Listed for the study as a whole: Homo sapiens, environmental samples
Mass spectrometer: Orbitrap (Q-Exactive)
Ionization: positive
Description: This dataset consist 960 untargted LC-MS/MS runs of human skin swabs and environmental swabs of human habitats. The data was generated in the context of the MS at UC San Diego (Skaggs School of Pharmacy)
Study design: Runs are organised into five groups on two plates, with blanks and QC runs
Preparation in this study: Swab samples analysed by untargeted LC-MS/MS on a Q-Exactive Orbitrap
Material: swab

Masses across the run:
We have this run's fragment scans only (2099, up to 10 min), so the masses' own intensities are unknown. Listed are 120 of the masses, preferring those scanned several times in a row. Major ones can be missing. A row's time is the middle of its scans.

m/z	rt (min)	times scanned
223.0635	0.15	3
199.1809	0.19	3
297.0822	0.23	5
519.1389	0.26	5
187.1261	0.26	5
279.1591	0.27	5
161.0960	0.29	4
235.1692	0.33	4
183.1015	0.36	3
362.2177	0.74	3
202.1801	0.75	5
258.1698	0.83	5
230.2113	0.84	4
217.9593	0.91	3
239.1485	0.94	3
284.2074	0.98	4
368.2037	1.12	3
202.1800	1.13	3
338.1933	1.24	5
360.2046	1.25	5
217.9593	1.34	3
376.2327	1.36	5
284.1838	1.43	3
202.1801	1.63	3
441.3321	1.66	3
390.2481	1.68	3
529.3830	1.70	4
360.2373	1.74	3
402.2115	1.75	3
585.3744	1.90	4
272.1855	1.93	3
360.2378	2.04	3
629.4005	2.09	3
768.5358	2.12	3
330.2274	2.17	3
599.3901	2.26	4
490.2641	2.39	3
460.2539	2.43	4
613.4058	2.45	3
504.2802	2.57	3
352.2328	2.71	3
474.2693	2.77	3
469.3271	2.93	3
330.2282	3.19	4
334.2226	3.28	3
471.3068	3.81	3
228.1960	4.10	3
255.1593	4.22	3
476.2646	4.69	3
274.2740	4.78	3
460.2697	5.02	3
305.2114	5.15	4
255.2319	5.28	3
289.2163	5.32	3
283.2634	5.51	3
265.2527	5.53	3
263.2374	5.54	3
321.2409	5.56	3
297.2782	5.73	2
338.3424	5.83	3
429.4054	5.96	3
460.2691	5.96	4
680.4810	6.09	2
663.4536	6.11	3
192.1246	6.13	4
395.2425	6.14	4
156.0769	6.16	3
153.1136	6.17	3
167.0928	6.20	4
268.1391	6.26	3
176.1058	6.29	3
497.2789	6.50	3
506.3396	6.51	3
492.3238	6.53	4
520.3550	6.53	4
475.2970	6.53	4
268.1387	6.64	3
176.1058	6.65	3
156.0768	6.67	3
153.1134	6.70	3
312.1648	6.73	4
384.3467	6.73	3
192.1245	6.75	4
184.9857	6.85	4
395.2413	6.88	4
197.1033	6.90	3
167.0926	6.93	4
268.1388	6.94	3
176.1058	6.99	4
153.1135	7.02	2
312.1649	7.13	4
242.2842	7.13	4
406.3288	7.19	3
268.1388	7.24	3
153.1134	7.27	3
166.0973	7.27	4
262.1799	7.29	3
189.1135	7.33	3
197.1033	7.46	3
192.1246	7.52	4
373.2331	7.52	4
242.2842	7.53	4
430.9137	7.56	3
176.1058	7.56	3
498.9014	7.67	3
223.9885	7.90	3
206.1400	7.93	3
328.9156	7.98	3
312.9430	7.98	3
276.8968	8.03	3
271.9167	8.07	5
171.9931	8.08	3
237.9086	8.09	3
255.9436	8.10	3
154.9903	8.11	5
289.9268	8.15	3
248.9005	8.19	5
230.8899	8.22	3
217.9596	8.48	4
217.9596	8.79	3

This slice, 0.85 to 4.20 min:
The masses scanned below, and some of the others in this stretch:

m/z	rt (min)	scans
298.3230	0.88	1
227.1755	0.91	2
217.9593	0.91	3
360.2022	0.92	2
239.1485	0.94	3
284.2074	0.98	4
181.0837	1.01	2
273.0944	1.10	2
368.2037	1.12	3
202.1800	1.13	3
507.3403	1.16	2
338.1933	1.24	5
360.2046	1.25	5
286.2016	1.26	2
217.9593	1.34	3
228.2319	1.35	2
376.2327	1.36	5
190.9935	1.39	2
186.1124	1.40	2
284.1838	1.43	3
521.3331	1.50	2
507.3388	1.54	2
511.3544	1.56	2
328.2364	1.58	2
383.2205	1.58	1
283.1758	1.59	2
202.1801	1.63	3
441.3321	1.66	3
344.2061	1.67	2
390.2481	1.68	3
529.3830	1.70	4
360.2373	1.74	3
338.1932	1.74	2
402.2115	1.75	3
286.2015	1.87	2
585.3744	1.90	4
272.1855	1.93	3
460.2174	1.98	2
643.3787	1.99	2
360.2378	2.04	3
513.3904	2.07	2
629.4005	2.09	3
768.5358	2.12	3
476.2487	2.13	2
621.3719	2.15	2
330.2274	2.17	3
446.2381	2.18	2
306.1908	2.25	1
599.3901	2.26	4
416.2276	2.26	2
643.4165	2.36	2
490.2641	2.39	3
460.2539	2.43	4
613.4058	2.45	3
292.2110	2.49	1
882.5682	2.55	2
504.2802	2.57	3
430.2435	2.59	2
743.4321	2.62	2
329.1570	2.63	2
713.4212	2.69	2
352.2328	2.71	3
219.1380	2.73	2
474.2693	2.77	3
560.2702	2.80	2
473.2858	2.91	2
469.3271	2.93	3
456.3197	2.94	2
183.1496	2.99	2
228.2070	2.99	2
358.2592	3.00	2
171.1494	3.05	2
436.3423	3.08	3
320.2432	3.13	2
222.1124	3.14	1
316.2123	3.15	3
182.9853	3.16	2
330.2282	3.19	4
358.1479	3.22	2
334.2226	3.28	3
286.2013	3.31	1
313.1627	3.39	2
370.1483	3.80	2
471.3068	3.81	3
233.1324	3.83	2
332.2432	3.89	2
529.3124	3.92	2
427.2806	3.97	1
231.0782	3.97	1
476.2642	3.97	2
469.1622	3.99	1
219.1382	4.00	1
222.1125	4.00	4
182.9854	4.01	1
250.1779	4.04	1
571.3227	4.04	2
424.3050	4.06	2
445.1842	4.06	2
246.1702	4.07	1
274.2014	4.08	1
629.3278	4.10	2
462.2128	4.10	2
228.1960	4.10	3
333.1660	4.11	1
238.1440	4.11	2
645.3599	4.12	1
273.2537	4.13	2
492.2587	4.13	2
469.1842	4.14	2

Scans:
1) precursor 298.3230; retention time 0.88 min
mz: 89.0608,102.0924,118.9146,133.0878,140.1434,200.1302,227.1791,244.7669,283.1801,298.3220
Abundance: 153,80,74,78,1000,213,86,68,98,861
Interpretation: By mass alone: 140.1434 C9H18N+.

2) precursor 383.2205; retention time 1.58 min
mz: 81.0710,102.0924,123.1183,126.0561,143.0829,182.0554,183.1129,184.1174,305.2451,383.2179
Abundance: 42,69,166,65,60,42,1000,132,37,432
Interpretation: By mass alone: 126.0561 C6H8NO2+, 102.0924 C5H12NO+.

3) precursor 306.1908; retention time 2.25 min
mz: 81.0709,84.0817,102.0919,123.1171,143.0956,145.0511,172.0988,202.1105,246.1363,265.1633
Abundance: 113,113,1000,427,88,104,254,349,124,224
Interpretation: Ion C14H28NO6+, likely [M+H]+ of C14H27NO6; structure open. A better scan would help confirm this.
Assigned peaks: m/z 81.0709 C6H9+; m/z 84.0817 C5H10N+; m/z 102.0919 C5H12NO+; m/z 145.0511 C6H9O4+
Structure candidates for C14H27NO6 [M+H]+, most likely first: O=C(CCCCCCCC(=O)OCC(O)CO)NCCO (in silico), p=0.17; not listed, p=0.83

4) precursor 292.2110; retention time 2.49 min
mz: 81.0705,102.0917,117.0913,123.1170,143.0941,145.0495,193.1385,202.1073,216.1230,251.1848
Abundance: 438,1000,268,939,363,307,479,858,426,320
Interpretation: Candidate ion formulas, none certain: C14H30NO5+, score 0.18. By mass alone: 117.0913 C6H13O2+, 102.0917 C5H12NO+, 81.0705 C6H9+.

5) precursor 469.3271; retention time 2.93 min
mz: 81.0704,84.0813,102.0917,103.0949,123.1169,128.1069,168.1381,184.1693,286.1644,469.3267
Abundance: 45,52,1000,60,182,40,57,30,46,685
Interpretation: Best ion formula, uncertain: C25H45N2O6+.
Assigned peaks: m/z 81.0704 C6H9+; m/z 84.0813 C5H10N+; m/z 102.0917 C5H12NO+; m/z 128.1069 C7H14NO+; m/z 168.1381 C10H18NO+; m/z 469.3267 C25H45N2O6+ precursor

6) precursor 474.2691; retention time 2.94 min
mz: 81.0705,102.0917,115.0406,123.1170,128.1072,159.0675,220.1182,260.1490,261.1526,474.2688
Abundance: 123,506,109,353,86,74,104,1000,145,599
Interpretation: Composition C23H40NO9+; not identified further. A better scan would help confirm this.

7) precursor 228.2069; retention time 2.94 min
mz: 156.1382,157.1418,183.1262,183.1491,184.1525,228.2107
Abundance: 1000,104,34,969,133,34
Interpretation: Best ion formula, uncertain: C12H26N3O+. A better scan would help confirm this.
Assigned peaks: m/z 156.1382 C9H18NO+ (C3H8N2 lost); m/z 183.1491 C10H19N2O+ (C2H7N lost); m/z 228.2107 C12H26N3O+ precursor

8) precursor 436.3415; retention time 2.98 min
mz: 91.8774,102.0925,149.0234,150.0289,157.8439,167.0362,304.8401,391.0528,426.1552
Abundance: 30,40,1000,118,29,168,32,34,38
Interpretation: Composition C26H46NO4+; not identified further. Class: Benzene and substituted derivatives. A better scan would help confirm this.
Assigned peaks: m/z 149.0234 C8H5O3+
Structure candidates for C26H42O4 [M+NH4]+, most likely first: Dinonyl phthalate, CCCCCCCCCOC(=O)c1ccccc1C(=O)OCCCCCCCCC, p=0.23; 2-octadecoxycarbonylbenzoic acid, CCCCCCCCCCCCCCCCCCOC(=O)c1ccccc1C(=O)O, p=0.06; 2-(16-methylheptadecan-7-yloxycarbonyl)benzoic acid, CCCCCCC(CCCCCCCCC(C)C)OC(=O)c1ccccc1C(=O)O, p=0.05; Octyl decyl phthalate, CCCCCCCCCCOC(=O)c1ccccc1C(=O)OCCCCCCCC, p=0.04; 2-(11-methylheptadecoxycarbonyl)benzoic acid, CCCCCCC(C)CCCCCCCCCCOC(=O)c1ccccc1C(=O)O, p=0.03; not listed, p=0.59

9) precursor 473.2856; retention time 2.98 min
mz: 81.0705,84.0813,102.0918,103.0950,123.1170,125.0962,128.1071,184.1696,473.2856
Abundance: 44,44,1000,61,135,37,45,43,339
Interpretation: Best ion formula, uncertain: C23H41N2O8+.
Assigned peaks: m/z 81.0705 C6H9+; m/z 84.0813 C5H10N+; m/z 102.0918 C5H12NO+; m/z 128.1071 C7H14NO+; m/z 184.1696 C11H22NO+; m/z 473.2856 C23H41N2O8+ precursor

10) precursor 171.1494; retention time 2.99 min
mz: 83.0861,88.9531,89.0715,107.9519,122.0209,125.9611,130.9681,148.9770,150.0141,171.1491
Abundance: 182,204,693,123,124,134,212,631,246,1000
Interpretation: Best ion formula, uncertain: C9H19N2O+.

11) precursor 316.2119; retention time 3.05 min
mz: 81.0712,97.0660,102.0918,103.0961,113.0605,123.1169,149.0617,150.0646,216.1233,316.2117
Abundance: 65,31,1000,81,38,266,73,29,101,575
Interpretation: Ion C16H30NO5+, likely [M+H]+ of C16H29NO5; structure open.
Assigned peaks: m/z 102.0918 C5H12NO+; m/z 216.1233 C10H18NO4+; m/z 316.2117 C16H30NO5+ precursor
Structure candidates for C16H29NO5 [M+H]+, most likely first: COC(=O)CCC(=O)OCCN1C(C)(C)CC(O)CC1(C)C, p=0.11; CC1(C)CC(OC(=O)CCCC(=O)O)CC(C)(C)N1CCO (in silico), p=0.03; COC(=O)CCC(=O)OC1CC(C)(C)N(CCO)C(C)(C)C1 (in silico), p=0.03; not listed, p=0.83

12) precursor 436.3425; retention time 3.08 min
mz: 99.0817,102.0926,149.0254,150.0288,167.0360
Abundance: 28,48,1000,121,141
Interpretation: Composition C26H46NO4+; not identified further. A better scan would help confirm this.

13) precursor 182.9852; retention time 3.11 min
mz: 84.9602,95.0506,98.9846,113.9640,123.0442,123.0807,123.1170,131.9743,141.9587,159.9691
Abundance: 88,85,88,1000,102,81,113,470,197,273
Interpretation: Reads as iron adduct ion (FeC5H7N2O2+). A better scan would help confirm this.

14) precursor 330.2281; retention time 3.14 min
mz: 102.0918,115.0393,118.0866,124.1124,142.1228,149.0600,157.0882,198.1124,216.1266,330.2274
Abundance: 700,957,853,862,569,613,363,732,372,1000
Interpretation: Best ion formula, uncertain: C17H32NO5+. A better scan would help confirm this.
Assigned peaks: m/z 102.0918 C5H12NO+; m/z 115.0393 C5H7O3+; m/z 118.0866 C5H12NO2+; m/z 124.1124 C8H14N+; m/z 142.1228 C8H16NO+; m/z 149.0600 C9H9O2+; m/z 157.0882 C11H11N+•; m/z 198.1124 C10H16NO3+; m/z 330.2274 C17H32NO5+ precursor

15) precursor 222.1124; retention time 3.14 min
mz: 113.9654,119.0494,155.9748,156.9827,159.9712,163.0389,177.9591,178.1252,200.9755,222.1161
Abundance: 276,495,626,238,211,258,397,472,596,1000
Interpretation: Losses from the precursor: C3H9N to 163.0389.

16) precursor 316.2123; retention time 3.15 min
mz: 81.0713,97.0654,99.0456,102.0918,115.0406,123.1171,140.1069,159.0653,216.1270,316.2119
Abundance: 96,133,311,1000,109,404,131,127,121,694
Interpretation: Best ion formula, uncertain: C16H30NO5+.
Assigned peaks: m/z 97.0654 C6H9O+; m/z 159.0653 C7H11O4+; m/z 316.2119 C16H30NO5+ precursor

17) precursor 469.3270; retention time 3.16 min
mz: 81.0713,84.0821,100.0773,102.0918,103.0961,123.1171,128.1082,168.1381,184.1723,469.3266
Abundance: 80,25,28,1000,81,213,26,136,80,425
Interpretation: Candidate ion formulas, none certain: C25H45N2O6+, score 0.19. By mass alone: 102.0918 C5H12NO+.

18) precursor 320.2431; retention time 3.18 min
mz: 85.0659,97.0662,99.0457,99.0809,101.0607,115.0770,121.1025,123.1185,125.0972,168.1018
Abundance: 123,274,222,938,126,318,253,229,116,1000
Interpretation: Best ion formula, uncertain: C16H34NO5+.
Assigned peaks: m/z 85.0659 C5H9O+; m/z 99.0809 C6H11O+; m/z 101.0607 C5H9O2+; m/z 121.1025 C9H13+; m/z 125.0972 C8H13O+; m/z 168.1018 C9H14NO2+

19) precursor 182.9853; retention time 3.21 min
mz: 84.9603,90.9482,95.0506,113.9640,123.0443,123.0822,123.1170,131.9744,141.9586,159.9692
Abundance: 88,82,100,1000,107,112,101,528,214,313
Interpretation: Reads as iron adduct ion (FeC5H7N2O2+). A better scan would help confirm this.

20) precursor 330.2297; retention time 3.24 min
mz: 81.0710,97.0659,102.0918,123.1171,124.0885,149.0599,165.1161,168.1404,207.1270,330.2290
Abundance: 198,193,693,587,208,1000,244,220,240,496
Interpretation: By mass alone: 102.0918 C5H12NO+, 97.0659 C6H9O+.

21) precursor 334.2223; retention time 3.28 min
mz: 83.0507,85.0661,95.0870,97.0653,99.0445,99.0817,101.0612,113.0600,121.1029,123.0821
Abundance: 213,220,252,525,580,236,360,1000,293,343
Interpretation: Best ion formula, uncertain: C16H32NO6+. A better scan would help confirm this.
Assigned peaks: m/z 85.0661 C5H9O+; m/z 97.0653 C6H9O+; m/z 99.0445 C5H7O2+; m/z 99.0817 C6H11O+; m/z 113.0600 C6H9O2+

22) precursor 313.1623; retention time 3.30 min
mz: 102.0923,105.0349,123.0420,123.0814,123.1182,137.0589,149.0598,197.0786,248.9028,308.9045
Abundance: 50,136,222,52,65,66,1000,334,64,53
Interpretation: By mass alone: 123.0814 C8H11O+, 102.0923 C5H12NO+.

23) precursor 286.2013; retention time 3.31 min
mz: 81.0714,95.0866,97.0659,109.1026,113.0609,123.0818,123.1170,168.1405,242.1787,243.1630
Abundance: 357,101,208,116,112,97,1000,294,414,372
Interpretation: Best ion formula, uncertain: C15H28NO4+.

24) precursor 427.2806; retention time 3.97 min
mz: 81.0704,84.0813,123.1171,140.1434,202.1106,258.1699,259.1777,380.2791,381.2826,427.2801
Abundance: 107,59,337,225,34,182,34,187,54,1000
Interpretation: Best ion formula, uncertain: C22H39N2O6+.
Assigned peaks: m/z 81.0704 C6H9+; m/z 84.0813 C5H10N+; m/z 140.1434 C9H18N+; m/z 202.1106 C12H14N2O+•; m/z 258.1699 C13H24NO4+; m/z 427.2801 C22H39N2O6+ precursor

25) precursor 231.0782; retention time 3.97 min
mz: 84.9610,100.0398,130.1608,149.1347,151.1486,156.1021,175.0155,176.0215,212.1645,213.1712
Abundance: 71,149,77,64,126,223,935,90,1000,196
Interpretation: Losses from the precursor: C4H8 to 175.0155.

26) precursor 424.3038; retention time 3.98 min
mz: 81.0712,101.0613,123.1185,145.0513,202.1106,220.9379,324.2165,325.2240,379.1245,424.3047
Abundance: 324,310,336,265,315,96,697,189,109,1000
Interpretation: By mass alone: 145.0513 C7H5N4+.

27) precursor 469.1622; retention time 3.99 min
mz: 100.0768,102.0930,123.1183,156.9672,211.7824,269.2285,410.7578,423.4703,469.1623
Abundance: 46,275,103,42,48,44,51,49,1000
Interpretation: Best ion formula, uncertain: C24H30KO7+. This ion alone may not settle the call.

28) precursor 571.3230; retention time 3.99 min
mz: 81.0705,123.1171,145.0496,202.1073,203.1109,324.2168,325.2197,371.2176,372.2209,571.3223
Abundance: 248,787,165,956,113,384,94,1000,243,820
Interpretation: By mass alone: 81.0705 C6H9+.

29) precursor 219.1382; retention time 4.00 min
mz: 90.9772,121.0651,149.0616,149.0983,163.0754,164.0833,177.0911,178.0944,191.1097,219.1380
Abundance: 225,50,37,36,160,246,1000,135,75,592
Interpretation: Ion C14H19O2+, likely [M+H]+ of C14H18O2; structure open.
Assigned peaks: m/z 121.0651 C8H9O+ (C6H10O lost); m/z 163.0754 C10H11O2+ (C4H8 lost); m/z 164.0833 C10H12O2+•; m/z 177.0911 C11H13O2+ (C3H6 lost); m/z 219.1380 C14H19O2+ precursor
Structure candidates for C14H18O2 [M+H]+, most likely first: 2,2,7,7-tetramethyl-3,6-dihydrofuro[3,2-g][1]benzofuran, CC1(C)Cc2ccc3c(c2O1)OC(C)(C)C3, p=0.22; 2,2-dimethyl-7-(2-methylprop-2-enoxy)-3H-1-benzofuran, C=C(C)COc1cccc2c1OC(C)(C)C2, p=0.16; 3,8-dimethyl-2,3,4,7,8,9-hexahydropyrano[2,3-g]chromene, CC1COc2cc3c(cc2C1)OCC(C)C3, p=0.06; not listed, p=0.56

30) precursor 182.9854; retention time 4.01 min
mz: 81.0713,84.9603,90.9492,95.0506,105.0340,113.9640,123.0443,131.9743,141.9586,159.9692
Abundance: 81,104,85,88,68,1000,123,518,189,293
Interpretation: Reads as inorganic or metal-containing ion.

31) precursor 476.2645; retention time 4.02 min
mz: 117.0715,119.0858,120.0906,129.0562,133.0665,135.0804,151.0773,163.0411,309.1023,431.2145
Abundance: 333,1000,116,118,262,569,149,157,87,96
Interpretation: By mass alone: 119.0858 C9H11+.

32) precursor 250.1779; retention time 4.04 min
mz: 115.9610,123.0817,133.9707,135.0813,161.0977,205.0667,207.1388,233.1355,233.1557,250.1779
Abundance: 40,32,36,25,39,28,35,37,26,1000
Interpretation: Composition C13H25NNaO2+; not identified further. This ion alone may not settle the call.

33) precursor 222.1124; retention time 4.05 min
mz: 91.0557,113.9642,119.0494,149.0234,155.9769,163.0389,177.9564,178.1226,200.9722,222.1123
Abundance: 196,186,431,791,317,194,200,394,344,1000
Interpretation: Best ion formula, uncertain: C12H16NO3+.

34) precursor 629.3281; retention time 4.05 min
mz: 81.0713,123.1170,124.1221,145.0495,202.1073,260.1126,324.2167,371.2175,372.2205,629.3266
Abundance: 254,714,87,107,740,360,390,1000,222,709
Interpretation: Unassigned.

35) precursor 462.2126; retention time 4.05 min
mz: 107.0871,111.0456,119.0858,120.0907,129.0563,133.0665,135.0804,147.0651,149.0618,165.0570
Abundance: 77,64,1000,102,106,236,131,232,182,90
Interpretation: Ion C24H32NO8+, likely [M+NH4]+ of C24H28O8; structure open. A better scan would help confirm this.
Assigned peaks: m/z 119.0858 C9H11+; m/z 135.0804 C9H11O+; m/z 147.0651 C6H11O4+

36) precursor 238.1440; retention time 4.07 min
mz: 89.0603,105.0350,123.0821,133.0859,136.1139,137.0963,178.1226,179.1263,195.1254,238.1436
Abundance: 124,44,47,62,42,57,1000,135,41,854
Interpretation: Composition C13H20NO3+; not identified further. A better scan would help confirm this.
Assigned peaks: m/z 137.0963 C9H13O+; m/z 178.1226 C11H16NO+ (C2H4O2 lost); m/z 238.1436 C13H20NO3+ precursor

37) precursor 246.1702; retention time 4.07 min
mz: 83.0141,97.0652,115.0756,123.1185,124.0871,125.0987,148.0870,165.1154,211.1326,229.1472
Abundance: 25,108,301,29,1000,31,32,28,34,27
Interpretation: Best ion formula, uncertain: C12H24NO4+. This spectrum alone may not be enough to confirm it.

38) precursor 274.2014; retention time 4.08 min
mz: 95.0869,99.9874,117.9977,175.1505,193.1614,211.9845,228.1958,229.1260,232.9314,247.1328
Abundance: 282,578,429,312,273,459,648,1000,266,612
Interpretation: Best ion formula, uncertain: C14H28NO4+. This spectrum alone may not be enough to confirm it. Some main peaks are unassigned, so the spectrum may be mixed.

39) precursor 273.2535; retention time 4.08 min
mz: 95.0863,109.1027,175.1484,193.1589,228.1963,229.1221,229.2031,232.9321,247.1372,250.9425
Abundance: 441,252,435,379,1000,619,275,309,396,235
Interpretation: Composition C15H33N2O2+; not identified further. A better scan would help confirm this. Some main peaks are unassigned, so the spectrum may be mixed.

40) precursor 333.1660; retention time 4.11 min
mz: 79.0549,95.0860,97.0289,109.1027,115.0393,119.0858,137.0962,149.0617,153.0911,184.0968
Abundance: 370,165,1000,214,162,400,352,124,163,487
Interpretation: Candidate ion formulas, none certain: C14H25N2O7+, score 0.46. By mass alone: 119.0858 C9H11+, 115.0393 C5H7O3+, 97.0289 C5H5O2+, 95.0860 C7H11+, 79.0549 C6H7+.

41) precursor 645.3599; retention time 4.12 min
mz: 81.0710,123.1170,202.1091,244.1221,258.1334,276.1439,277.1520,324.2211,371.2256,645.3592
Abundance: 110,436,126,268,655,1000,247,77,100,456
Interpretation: No confident match or formula.

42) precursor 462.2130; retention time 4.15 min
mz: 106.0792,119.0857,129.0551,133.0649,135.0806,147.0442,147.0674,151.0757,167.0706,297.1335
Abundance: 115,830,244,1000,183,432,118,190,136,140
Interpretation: Best ion formula, uncertain: C24H32NO8+.
Assigned peaks: m/z 119.0857 C9H11+; m/z 129.0551 C6H9O3+; m/z 133.0649 C9H9O+; m/z 135.0806 C9H11O+; m/z 147.0442 C9H7O2+; m/z 151.0757 C9H11O2+; m/z 167.0706 C9H11O3+; m/z 297.1335 C15H21O6+

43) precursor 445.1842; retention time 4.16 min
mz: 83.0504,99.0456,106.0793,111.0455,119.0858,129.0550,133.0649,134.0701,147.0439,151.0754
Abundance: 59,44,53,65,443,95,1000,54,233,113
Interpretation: By mass alone: 129.0550 C6H9O3+, 119.0858 C9H11+.

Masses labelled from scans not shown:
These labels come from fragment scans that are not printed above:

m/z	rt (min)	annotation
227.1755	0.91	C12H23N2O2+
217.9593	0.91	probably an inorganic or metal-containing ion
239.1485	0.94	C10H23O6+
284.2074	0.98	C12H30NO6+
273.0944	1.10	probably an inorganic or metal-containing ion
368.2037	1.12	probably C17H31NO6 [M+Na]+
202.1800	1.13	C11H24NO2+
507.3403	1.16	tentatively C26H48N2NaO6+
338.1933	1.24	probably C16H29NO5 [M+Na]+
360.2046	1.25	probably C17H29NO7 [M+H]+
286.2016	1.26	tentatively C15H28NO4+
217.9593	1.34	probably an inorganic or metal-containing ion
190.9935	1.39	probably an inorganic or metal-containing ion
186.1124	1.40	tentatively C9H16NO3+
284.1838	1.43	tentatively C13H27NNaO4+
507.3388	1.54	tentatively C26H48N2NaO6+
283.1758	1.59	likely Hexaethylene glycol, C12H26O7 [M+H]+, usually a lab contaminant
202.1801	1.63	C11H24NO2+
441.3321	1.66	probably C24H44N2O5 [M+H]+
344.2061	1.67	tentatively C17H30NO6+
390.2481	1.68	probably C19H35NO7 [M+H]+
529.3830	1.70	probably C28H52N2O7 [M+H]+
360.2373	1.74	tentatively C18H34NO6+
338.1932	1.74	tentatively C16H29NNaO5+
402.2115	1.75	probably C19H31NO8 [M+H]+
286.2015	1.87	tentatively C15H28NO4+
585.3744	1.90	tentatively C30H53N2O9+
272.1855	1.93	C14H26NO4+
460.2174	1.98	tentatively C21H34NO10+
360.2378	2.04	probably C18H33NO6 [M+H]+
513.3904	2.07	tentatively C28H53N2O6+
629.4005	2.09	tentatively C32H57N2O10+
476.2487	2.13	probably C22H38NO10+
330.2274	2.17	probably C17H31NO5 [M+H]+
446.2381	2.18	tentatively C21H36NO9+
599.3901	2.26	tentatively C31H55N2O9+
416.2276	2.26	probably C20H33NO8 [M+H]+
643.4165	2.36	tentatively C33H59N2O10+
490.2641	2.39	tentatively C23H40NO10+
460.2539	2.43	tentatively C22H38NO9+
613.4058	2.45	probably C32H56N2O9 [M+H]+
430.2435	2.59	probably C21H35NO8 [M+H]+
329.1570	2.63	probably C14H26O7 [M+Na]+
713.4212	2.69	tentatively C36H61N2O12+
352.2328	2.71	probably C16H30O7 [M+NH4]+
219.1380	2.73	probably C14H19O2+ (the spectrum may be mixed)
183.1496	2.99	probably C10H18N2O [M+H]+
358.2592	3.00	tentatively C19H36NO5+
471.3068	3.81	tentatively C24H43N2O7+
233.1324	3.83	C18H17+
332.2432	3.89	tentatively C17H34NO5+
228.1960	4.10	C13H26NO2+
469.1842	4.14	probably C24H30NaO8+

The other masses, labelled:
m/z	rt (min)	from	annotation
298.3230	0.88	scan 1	unknown
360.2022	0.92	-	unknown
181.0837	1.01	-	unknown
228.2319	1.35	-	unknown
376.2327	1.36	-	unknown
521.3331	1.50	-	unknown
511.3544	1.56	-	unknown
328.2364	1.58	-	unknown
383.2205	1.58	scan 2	unknown
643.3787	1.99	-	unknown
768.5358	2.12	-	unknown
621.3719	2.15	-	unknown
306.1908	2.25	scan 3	probably C14H27NO6 [M+H]+
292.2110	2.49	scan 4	unknown
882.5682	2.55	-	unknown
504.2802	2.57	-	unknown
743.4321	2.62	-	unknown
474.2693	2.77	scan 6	probably C23H40NO9+
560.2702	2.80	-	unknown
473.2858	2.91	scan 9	tentatively C23H41N2O8+
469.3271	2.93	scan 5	tentatively C25H45N2O6+
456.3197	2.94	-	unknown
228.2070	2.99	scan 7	tentatively C12H26N3O+
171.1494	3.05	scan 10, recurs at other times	tentatively C9H19N2O+ (perhaps background, or a peak's tail)
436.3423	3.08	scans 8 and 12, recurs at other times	probably C26H46NO4+ (perhaps background, or a peak's tail)
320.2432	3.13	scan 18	tentatively C16H34NO5+
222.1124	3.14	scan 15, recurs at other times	unknown (perhaps background, or a peak's tail)
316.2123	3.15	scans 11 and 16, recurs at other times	probably C16H29NO5 [M+H]+ (perhaps background, or a peak's tail)
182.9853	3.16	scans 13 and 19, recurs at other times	probably an iron adduct ion (perhaps background, or a peak's tail)
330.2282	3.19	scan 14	tentatively C17H32NO5+
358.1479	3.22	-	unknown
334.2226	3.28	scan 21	tentatively C16H32NO6+
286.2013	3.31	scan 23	tentatively C15H28NO4+
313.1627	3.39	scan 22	unknown
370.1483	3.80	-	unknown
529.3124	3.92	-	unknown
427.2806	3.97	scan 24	tentatively C22H39N2O6+
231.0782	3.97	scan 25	unknown
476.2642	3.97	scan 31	unknown
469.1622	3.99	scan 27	tentatively C24H30KO7+
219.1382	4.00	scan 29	probably C14H18O2 [M+H]+
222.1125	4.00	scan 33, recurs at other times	tentatively C12H16NO3+ (perhaps background, or a peak's tail)
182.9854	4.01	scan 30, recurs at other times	probably an inorganic or metal-containing ion (perhaps background, or a peak's tail)
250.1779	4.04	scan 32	probably C13H25NNaO2+
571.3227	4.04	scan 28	unknown
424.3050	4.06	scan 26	unknown
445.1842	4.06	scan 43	unknown
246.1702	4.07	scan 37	tentatively C12H24NO4+
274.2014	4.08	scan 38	tentatively C14H28NO4+ (the spectrum may be mixed)
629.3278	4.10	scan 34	unknown
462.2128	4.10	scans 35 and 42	probably C24H28O8 [M+NH4]+
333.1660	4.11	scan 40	unknown
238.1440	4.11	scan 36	probably C13H20NO3+
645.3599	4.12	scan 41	unknown
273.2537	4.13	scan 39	probably C15H33N2O2+ (the spectrum may be mixed)
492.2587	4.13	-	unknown